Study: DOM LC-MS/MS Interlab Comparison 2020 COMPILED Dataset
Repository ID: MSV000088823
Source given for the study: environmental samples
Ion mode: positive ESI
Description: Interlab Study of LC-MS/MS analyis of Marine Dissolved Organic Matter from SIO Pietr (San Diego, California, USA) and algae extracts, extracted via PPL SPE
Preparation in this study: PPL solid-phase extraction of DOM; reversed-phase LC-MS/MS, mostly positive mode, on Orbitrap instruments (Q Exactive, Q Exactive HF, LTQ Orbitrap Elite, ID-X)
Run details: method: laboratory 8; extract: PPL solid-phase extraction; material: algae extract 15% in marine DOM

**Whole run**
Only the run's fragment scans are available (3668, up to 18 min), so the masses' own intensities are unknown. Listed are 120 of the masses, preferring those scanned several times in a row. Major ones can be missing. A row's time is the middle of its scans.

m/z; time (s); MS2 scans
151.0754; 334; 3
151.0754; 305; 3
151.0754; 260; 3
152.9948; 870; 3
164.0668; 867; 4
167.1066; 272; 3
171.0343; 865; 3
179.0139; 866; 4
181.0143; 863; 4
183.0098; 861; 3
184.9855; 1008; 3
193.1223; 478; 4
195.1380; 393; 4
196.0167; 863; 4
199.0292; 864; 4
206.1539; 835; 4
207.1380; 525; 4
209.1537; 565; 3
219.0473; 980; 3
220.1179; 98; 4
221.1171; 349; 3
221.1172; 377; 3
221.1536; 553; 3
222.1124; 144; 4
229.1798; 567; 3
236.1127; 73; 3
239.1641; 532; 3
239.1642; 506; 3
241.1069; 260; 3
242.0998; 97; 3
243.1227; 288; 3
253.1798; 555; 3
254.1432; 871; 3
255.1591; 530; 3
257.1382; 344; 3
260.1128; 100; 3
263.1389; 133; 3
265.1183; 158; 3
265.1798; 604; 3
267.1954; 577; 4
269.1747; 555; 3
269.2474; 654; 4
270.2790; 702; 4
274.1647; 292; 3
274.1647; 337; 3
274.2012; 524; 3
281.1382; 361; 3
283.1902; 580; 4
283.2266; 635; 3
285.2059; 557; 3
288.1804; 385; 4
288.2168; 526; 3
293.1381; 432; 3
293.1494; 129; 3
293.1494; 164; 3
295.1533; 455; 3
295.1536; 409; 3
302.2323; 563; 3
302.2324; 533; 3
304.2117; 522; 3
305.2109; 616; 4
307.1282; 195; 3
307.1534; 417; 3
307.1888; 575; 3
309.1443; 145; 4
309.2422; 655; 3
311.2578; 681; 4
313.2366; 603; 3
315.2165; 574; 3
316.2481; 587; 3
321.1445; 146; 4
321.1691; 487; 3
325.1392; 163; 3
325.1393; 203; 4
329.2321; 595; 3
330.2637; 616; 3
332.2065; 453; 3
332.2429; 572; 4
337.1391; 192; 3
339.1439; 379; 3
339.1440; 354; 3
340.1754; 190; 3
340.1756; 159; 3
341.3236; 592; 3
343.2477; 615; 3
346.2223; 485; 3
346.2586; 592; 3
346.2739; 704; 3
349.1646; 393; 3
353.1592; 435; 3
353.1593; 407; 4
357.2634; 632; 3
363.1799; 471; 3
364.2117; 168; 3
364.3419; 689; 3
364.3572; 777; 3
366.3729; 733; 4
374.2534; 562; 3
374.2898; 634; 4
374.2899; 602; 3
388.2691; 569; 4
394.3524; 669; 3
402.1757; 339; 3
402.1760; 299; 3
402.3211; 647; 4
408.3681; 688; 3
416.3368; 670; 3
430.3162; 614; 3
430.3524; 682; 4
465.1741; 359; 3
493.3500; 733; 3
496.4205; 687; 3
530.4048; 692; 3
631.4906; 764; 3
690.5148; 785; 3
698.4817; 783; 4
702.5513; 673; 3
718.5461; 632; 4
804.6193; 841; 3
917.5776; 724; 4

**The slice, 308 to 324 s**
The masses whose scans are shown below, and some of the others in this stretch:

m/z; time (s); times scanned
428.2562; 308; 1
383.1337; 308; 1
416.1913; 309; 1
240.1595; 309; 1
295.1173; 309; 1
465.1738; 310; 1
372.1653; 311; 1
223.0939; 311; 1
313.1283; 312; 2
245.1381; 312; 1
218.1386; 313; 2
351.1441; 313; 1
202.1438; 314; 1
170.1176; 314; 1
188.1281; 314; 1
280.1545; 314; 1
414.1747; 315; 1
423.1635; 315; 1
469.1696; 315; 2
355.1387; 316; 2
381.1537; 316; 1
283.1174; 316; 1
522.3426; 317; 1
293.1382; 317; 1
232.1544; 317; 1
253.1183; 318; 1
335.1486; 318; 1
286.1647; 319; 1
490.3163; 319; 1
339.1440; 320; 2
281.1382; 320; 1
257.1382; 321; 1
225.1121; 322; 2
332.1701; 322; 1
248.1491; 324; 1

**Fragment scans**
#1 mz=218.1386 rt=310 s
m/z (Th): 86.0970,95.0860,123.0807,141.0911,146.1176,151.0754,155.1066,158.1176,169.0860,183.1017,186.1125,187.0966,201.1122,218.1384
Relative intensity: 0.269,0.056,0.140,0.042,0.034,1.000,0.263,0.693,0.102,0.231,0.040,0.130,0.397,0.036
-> The ion is C10H20NO4+.
Peaks:
86.0970 = C5H12N+
95.0860 = C7H11+
123.0807 = C8H11O+
141.0911 = C8H13O2+
151.0754 = C9H11O2+
155.1066 = C9H15O2+
158.1176 = C8H16NO2+
169.0860 = C9H13O3+
183.1017 = C10H15O3+
186.1125 = C9H16NO3+
187.0966 = C9H15O4+
201.1122 = C10H17O4+
218.1384 = C10H20NO4+ precursor

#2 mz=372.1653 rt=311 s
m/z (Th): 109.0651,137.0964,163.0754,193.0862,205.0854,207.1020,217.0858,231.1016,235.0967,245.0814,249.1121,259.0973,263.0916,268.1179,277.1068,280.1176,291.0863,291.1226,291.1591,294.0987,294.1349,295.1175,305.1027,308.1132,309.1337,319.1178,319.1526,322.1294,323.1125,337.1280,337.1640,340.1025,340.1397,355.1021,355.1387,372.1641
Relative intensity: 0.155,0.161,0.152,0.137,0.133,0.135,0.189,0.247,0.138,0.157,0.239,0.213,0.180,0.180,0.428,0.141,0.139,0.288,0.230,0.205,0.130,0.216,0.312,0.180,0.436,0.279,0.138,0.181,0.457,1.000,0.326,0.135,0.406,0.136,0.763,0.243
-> The ion is C17H26NO8+.
Peaks:
109.0651 = C7H9O+
137.0964 = C9H13O+
163.0754 = C10H11O2+
193.0862 = C11H13O3+
205.0854 = C12H13O3+
207.1020 = C12H15O3+
231.1016 = C14H15O3+
235.0967 = C13H15O4+
245.0814 = C14H13O4+
249.1121 = C14H17O4+
259.0973 = C15H15O4+
263.0916 = C14H15O5+
268.1179 = C13H18NO5+
277.1068 = C15H17O5+
280.1176 = C14H18NO5+
291.0863 = C15H15O6+
291.1226 = C16H19O5+
294.0987 = C14H16NO6+
294.1349 = C15H20NO5+
295.1175 = C15H19O6+
305.1027 = C16H17O6+
308.1132 = C15H18NO6+
309.1337 = C16H21O6+
319.1178 = C17H19O6+
322.1294 = C16H20NO6+
323.1125 = C16H19O7+
337.1280 = C17H21O7+
340.1397 = C16H22NO7+
355.1387 = C17H23O8+
372.1641 = C17H26NO8+ precursor

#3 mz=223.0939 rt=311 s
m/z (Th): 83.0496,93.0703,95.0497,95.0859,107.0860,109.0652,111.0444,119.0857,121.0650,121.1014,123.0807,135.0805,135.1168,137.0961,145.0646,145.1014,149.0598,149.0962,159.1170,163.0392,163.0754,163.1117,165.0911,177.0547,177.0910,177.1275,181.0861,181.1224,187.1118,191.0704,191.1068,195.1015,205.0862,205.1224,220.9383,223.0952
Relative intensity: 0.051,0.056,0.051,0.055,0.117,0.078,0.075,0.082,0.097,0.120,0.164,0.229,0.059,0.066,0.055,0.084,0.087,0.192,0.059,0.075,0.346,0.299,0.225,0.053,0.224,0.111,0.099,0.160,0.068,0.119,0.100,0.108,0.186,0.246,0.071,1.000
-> Best ion formula, uncertain: C10H16NaO4+.
Peaks:
83.0496 = C5H7O+
93.0703 = C7H9+
95.0497 = C6H7O+
95.0859 = C7H11+
107.0860 = C8H11+
109.0652 = C7H9O+
111.0444 = C6H7O2+
119.0857 = C9H11+
121.0650 = C8H9O+
121.1014 = C9H13+
123.0807 = C8H11O+
135.0805 = C9H11O+
137.0961 = C9H13O+
145.0646 = C10H9O+
149.0598 = C9H9O2+
149.0962 = C10H13O+
163.0754 = C10H11O2+
165.0911 = C10H13O2+
181.0861 = C10H13O3+
223.0952 = C10H16NaO4+ precursor

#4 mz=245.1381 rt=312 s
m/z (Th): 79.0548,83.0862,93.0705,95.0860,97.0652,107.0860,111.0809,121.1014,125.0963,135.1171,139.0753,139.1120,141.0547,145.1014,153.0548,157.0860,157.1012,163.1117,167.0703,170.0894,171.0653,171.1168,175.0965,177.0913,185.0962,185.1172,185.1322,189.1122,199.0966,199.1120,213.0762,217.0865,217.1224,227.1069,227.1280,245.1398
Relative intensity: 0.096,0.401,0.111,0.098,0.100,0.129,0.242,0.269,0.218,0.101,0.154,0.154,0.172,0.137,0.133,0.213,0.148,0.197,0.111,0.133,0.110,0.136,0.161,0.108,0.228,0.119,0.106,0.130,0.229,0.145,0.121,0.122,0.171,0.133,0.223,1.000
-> Likely formula C12H20O5 ([M+H]+, ion C12H21O5+).
Peaks:
79.0548 = C6H7+
83.0862 = C6H11+
93.0705 = C7H9+
95.0860 = C7H11+
97.0652 = C6H9O+
107.0860 = C8H11+
111.0809 = C7H11O+
121.1014 = C9H13+
125.0963 = C8H13O+
135.1171 = C10H15+
139.0753 = C8H11O2+
139.1120 = C9H15O+
141.0547 = C7H9O3+
145.1014 = C11H13+
157.0860 = C8H13O3+
163.1117 = C11H15O+
167.0703 = C9H11O3+
171.0653 = C8H11O4+
175.0965 = C8H15O4+
177.0913 = C11H13O2+
185.1172 = C10H17O3+
189.1122 = C9H17O4+
199.0966 = C10H15O4+
227.1280 = C12H19O4+
245.1398 = C12H21O5+ precursor
Possible structures for C12H20O5 [M+H]+ (probability):
O=C(O)CCCCCCC(=O)OCC=CCO (in silico) 0.19
something else 0.81

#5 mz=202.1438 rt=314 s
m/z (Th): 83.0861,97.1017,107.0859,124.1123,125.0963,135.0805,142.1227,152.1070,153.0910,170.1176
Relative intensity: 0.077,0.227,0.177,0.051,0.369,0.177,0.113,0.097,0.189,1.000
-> The ion is C10H20NO3+. Likely class: Fatty Acyls.
Peaks:
83.0861 = C6H11+
97.1017 = C7H13+
107.0859 = C8H11+
124.1123 = C8H14N+
125.0963 = C8H13O+
135.0805 = C9H11O+
142.1227 = C8H16NO+
152.1070 = C9H14NO+
153.0910 = C9H13O2+
170.1176 = C9H16NO2+

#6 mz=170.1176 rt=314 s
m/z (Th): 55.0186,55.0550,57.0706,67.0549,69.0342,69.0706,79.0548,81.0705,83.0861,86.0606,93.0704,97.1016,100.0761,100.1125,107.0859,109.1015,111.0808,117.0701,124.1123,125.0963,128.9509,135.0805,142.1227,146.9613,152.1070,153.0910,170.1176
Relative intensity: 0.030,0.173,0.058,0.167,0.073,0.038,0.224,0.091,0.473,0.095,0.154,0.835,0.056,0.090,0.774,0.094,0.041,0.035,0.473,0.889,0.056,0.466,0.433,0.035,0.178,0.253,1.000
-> The ion is C9H16NO2+. Possibly formed in the source.
Peaks:
55.0550 = C4H7+
57.0706 = C4H9+
67.0549 = C5H7+
69.0342 = C4H5O+
69.0706 = C5H9+
79.0548 = C6H7+
81.0705 = C6H9+
83.0861 = C6H11+
86.0606 = C4H8NO+
93.0704 = C7H9+
97.1016 = C7H13+
100.0761 = C5H10NO+
100.1125 = C6H14N+
107.0859 = C8H11+
109.1015 = C8H13+
111.0808 = C7H11O+
124.1123 = C8H14N+
125.0963 = C8H13O+
135.0805 = C9H11O+
142.1227 = C8H16NO+
152.1070 = C9H14NO+
153.0910 = C9H13O2+
170.1176 = C9H16NO2+ precursor

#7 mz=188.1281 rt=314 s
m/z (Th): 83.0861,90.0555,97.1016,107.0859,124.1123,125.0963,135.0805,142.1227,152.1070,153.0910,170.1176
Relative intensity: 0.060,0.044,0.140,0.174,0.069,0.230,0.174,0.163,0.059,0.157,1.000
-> [M+H]+ of C9H17NO3; best candidate, uncertain: 9-amino-9-oxononanoic acid, NC(=O)CCCCCCCC(=O)O.
Peaks:
83.0861 = C6H11+
90.0555 = C3H8NO2+
97.1016 = C7H13+
107.0859 = C8H11+
124.1123 = C8H14N+
125.0963 = C8H13O+
135.0805 = C9H11O+
142.1227 = C8H16NO+
152.1070 = C9H14NO+
153.0910 = C9H13O2+
170.1176 = C9H16NO2+
Possible structures for C9H17NO3 [M+H]+ (probability):
9-amino-9-oxononanoic acid, NC(=O)CCCCCCCC(=O)O 0.53
8-amino-7-oxononanoic acid, CC(N)C(=O)CCCCCC(=O)O 0.07
8-amino-2-methyl-8-oxooctanoic acid, CC(CCCCCC(N)=O)C(=O)O 0.05
something else 0.35

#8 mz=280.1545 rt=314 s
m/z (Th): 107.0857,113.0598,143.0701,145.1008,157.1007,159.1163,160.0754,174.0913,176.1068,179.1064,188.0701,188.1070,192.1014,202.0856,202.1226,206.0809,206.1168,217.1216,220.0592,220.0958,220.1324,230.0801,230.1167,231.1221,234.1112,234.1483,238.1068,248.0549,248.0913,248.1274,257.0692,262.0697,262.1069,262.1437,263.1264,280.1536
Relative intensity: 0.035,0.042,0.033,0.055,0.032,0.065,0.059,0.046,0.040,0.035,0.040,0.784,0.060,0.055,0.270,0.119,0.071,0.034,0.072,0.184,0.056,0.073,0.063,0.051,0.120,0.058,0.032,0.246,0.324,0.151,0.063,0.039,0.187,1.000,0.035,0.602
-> The ion is C15H22NO4+.
Peaks:
113.0598 = C6H9O2+
145.1008 = C11H13+
159.1163 = C12H15+
160.0754 = C10H10NO+
174.0913 = C11H12NO+
176.1068 = C11H14NO+
188.1070 = C12H14NO+
192.1014 = C11H14NO2+
202.1226 = C13H16NO+
206.0809 = C11H12NO3+
262.1437 = C15H20NO3+
280.1536 = C15H22NO4+ precursor

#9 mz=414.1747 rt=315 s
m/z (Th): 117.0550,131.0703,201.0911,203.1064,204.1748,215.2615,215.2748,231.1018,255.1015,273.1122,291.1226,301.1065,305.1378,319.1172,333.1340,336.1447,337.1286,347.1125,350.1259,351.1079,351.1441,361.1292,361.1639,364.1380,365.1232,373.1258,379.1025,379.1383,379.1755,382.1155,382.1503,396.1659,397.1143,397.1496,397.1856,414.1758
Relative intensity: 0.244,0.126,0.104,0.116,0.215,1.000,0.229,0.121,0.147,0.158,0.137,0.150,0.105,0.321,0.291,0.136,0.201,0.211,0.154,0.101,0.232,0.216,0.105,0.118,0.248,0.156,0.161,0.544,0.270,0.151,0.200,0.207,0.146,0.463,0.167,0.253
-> The ion is C19H28NO9+. This scan alone may not settle the call.

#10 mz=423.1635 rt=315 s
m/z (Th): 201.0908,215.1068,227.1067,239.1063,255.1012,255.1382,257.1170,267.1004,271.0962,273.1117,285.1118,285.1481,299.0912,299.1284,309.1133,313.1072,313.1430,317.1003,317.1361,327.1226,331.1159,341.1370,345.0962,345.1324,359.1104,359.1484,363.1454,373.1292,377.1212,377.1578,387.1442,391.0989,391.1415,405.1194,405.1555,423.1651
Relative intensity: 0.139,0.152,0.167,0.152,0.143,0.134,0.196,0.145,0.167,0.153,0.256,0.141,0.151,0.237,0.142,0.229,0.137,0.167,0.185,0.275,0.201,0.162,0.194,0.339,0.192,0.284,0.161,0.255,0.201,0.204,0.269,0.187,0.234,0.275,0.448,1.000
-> Likely formula C21H26O9 ([M+H]+, ion C21H27O9+).
Peaks:
201.0908 = C13H13O2+
215.1068 = C14H15O2+
227.1067 = C15H15O2+
239.1063 = C16H15O2+
255.1012 = C16H15O3+
255.1382 = C17H19O2+
257.1170 = C16H17O3+
271.0962 = C16H15O4+
285.1118 = C17H17O4+
299.1284 = C18H19O4+
309.1133 = C19H17O4+
313.1072 = C18H17O5+
327.1226 = C19H19O5+
363.1454 = C19H23O7+
373.1292 = C20H21O7+
387.1442 = C21H23O7+
405.1555 = C21H25O8+
423.1651 = C21H27O9+ precursor

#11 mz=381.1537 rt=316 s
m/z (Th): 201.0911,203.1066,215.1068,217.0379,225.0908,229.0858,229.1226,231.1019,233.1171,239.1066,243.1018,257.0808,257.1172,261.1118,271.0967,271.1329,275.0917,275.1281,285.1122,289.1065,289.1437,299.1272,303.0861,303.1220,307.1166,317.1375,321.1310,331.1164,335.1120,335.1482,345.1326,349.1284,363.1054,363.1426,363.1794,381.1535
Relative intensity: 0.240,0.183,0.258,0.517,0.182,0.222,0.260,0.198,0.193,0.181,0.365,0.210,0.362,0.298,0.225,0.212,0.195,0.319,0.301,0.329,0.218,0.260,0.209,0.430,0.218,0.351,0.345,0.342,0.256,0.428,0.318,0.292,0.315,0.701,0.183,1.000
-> Likely formula C19H24O8 ([M+H]+, ion C19H25O8+).

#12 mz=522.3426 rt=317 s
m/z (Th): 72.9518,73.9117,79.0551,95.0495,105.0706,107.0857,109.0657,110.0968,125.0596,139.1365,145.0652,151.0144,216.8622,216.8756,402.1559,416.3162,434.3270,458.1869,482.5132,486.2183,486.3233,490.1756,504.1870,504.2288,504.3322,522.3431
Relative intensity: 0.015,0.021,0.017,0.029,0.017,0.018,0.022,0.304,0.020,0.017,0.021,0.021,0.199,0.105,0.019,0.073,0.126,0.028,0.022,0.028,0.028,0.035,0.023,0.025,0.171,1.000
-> Best ion formula, uncertain: C29H48NO7+.
Peaks:
79.0551 = C6H7+
95.0495 = C6H7O+
105.0706 = C8H9+
107.0857 = C8H11+
109.0657 = C7H9O+
110.0968 = C7H12N+
125.0596 = C7H9O2+
145.0652 = C10H9O+
416.3162 = C26H42NO3+
434.3270 = C26H44NO4+
486.3233 = C29H44NO5+
504.3322 = C29H46NO6+
522.3431 = C29H48NO7+ precursor

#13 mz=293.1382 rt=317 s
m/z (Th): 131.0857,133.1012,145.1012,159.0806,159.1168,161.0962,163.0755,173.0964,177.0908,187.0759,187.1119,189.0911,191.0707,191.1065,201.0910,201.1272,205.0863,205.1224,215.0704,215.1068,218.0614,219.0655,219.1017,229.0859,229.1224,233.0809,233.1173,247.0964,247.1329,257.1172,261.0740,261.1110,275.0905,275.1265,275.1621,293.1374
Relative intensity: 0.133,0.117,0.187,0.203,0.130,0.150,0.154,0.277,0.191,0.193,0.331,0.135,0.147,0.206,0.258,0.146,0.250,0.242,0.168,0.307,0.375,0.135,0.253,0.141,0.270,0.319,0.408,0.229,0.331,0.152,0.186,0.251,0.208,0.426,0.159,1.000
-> The ion is C16H21O5+.
Peaks:
131.0857 = C10H11+
133.1012 = C10H13+
145.1012 = C11H13+
159.0806 = C11H11O+
159.1168 = C12H15+
161.0962 = C11H13O+
163.0755 = C10H11O2+
173.0964 = C12H13O+
177.0908 = C11H13O2+
187.0759 = C12H11O2+
187.1119 = C13H15O+
189.0911 = C12H13O2+
191.0707 = C11H11O3+
191.1065 = C12H15O2+
201.0910 = C13H13O2+
201.1272 = C14H17O+
205.0863 = C12H13O3+
205.1224 = C13H17O2+
215.0704 = C13H11O3+
215.1068 = C14H15O2+
219.1017 = C13H15O3+
229.0859 = C14H13O3+
229.1224 = C15H17O2+
233.0809 = C13H13O4+
233.1173 = C14H17O3+
247.0964 = C14H15O4+
247.1329 = C15H19O3+
257.1172 = C16H17O3+
293.1374 = C16H21O5+ precursor

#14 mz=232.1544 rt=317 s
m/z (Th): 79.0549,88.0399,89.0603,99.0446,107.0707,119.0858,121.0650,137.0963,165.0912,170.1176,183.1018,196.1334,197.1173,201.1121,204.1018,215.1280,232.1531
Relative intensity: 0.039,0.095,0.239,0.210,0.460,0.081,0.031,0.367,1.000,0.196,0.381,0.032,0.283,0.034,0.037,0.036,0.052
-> The ion is C11H22NO4+.
Peaks:
89.0603 = C4H9O2+
99.0446 = C5H7O2+
107.0707 = C4H11O3+
119.0858 = C9H11+
137.0963 = C9H13O+
165.0912 = C10H13O2+
170.1176 = C9H16NO2+
183.1018 = C10H15O3+
197.1173 = C11H17O3+
232.1531 = C11H22NO4+ precursor

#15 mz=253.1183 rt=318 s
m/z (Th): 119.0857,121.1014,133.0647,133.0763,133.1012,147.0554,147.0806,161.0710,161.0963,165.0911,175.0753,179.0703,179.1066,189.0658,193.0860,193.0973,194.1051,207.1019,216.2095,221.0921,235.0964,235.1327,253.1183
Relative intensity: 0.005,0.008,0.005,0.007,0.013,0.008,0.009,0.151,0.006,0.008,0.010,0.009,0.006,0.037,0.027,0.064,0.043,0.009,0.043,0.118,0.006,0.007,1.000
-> Likely formula C12H16N2O4 ([M+H]+, ion C12H17N2O4+).
Peaks:
121.1014 = C9H13+
133.0763 = C8H9N2+
133.1012 = C10H13+
147.0554 = C8H7N2O+
147.0806 = C10H11O+
161.0710 = C9H9N2O+
165.0911 = C10H13O2+
175.0753 = C11H11O2+
179.0703 = C10H11O3+
189.0658 = C10H9N2O2+
193.0860 = C11H13O3+
193.0973 = C10H13N2O2+
194.1051 = C10H14N2O2+•
221.0921 = C11H13N2O3+
253.1183 = C12H17N2O4+ precursor

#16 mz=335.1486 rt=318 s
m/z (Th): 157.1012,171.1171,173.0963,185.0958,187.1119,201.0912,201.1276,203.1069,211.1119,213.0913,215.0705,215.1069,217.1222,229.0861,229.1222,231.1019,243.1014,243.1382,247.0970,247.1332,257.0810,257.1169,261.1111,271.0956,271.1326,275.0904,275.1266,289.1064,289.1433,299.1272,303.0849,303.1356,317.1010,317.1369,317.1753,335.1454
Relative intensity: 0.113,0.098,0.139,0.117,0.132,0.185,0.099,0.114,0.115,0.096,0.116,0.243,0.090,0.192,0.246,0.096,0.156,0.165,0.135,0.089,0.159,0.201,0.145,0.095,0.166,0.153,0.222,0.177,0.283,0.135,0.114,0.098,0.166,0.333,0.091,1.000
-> Neutral losses: CH2O2 to 289.1433, C2H6O to 289.1064, CH2O2 + H2O to 271.1326, C6H10O5 to 173.0963. Small ions: 171.1171 C13H15+, 157.1012 C12H13+.

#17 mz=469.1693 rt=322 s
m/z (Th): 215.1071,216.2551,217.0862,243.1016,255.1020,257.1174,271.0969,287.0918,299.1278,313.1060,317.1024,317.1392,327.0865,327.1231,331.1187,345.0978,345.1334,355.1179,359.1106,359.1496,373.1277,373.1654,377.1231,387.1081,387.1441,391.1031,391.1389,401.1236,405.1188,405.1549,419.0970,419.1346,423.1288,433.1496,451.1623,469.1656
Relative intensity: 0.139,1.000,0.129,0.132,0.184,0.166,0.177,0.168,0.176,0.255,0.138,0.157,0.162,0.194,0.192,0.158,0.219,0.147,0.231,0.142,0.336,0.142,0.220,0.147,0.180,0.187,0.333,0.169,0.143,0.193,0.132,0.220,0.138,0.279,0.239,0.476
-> Best ion formula, uncertain: C22H29O11+. This scan alone may not settle the call.
Peaks:
215.1071 = C14H15O2+
217.0862 = C13H13O3+
243.1016 = C15H15O3+
255.1020 = C16H15O3+
257.1174 = C16H17O3+
271.0969 = C16H15O4+
287.0918 = C16H15O5+
299.1278 = C18H19O4+
317.1024 = C17H17O6+
317.1392 = C18H21O5+
327.1231 = C19H19O5+
331.1187 = C18H19O6+
345.1334 = C19H21O6+
355.1179 = C20H19O6+
359.1496 = C20H23O6+
373.1654 = C21H25O6+
377.1231 = C19H21O8+
387.1081 = C20H19O8+
387.1441 = C21H23O7+
391.1031 = C19H19O9+
391.1389 = C20H23O8+
401.1236 = C21H21O8+
405.1188 = C20H21O9+
405.1549 = C21H25O8+
419.1346 = C21H23O9+
423.1288 = C20H23O10+
433.1496 = C22H25O9+
451.1623 = C22H27O10+

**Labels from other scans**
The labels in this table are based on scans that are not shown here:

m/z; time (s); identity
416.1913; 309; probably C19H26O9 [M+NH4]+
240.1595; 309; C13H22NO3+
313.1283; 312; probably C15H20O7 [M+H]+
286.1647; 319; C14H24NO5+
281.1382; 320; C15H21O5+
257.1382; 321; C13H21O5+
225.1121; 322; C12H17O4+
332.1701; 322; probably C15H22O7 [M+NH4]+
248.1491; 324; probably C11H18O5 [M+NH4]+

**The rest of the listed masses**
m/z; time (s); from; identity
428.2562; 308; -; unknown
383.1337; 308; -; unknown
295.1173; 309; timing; probably [M+H-H2O]+ of the molecule that gives 313.1283 (C15H20O7)
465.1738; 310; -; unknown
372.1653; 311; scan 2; C17H26NO8+
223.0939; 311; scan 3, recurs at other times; tentatively C10H16NaO4+ (perhaps background, or a peak's tail)
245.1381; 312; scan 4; probably C12H20O5 [M+H]+
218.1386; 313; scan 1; C10H20NO4+
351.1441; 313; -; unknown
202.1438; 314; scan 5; C10H20NO3+
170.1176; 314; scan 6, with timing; probably [M+H-H2O]+ of the molecule that gives 188.1281 (tentatively 9-amino-9-oxononanoic acid)
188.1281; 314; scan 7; tentatively 9-amino-9-oxononanoic acid, C9H17NO3 [M+H]+
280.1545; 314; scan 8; C15H22NO4+
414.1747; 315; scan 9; probably C19H28NO9+
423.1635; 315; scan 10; probably C21H26O9 [M+H]+
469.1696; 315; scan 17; tentatively C22H29O11+
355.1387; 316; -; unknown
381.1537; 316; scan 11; probably C19H24O8 [M+H]+
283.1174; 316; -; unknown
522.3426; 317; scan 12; tentatively C29H48NO7+
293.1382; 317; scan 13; C16H21O5+
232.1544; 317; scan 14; C11H22NO4+
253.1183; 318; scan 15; probably C12H16N2O4 [M+H]+
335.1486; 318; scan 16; unknown
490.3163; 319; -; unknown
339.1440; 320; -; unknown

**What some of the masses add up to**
- At 312 s, 2 masses probably come from one molecule, C15H20O7: 313.1283 [M+H]+ and 295.1173 [M+H-H2O]+.
- At 314 s, 2 masses probably come from one molecule, tentatively 9-amino-9-oxononanoic acid (C9H17NO3): 188.1281 [M+H]+ and 170.1176 [M+H-H2O]+.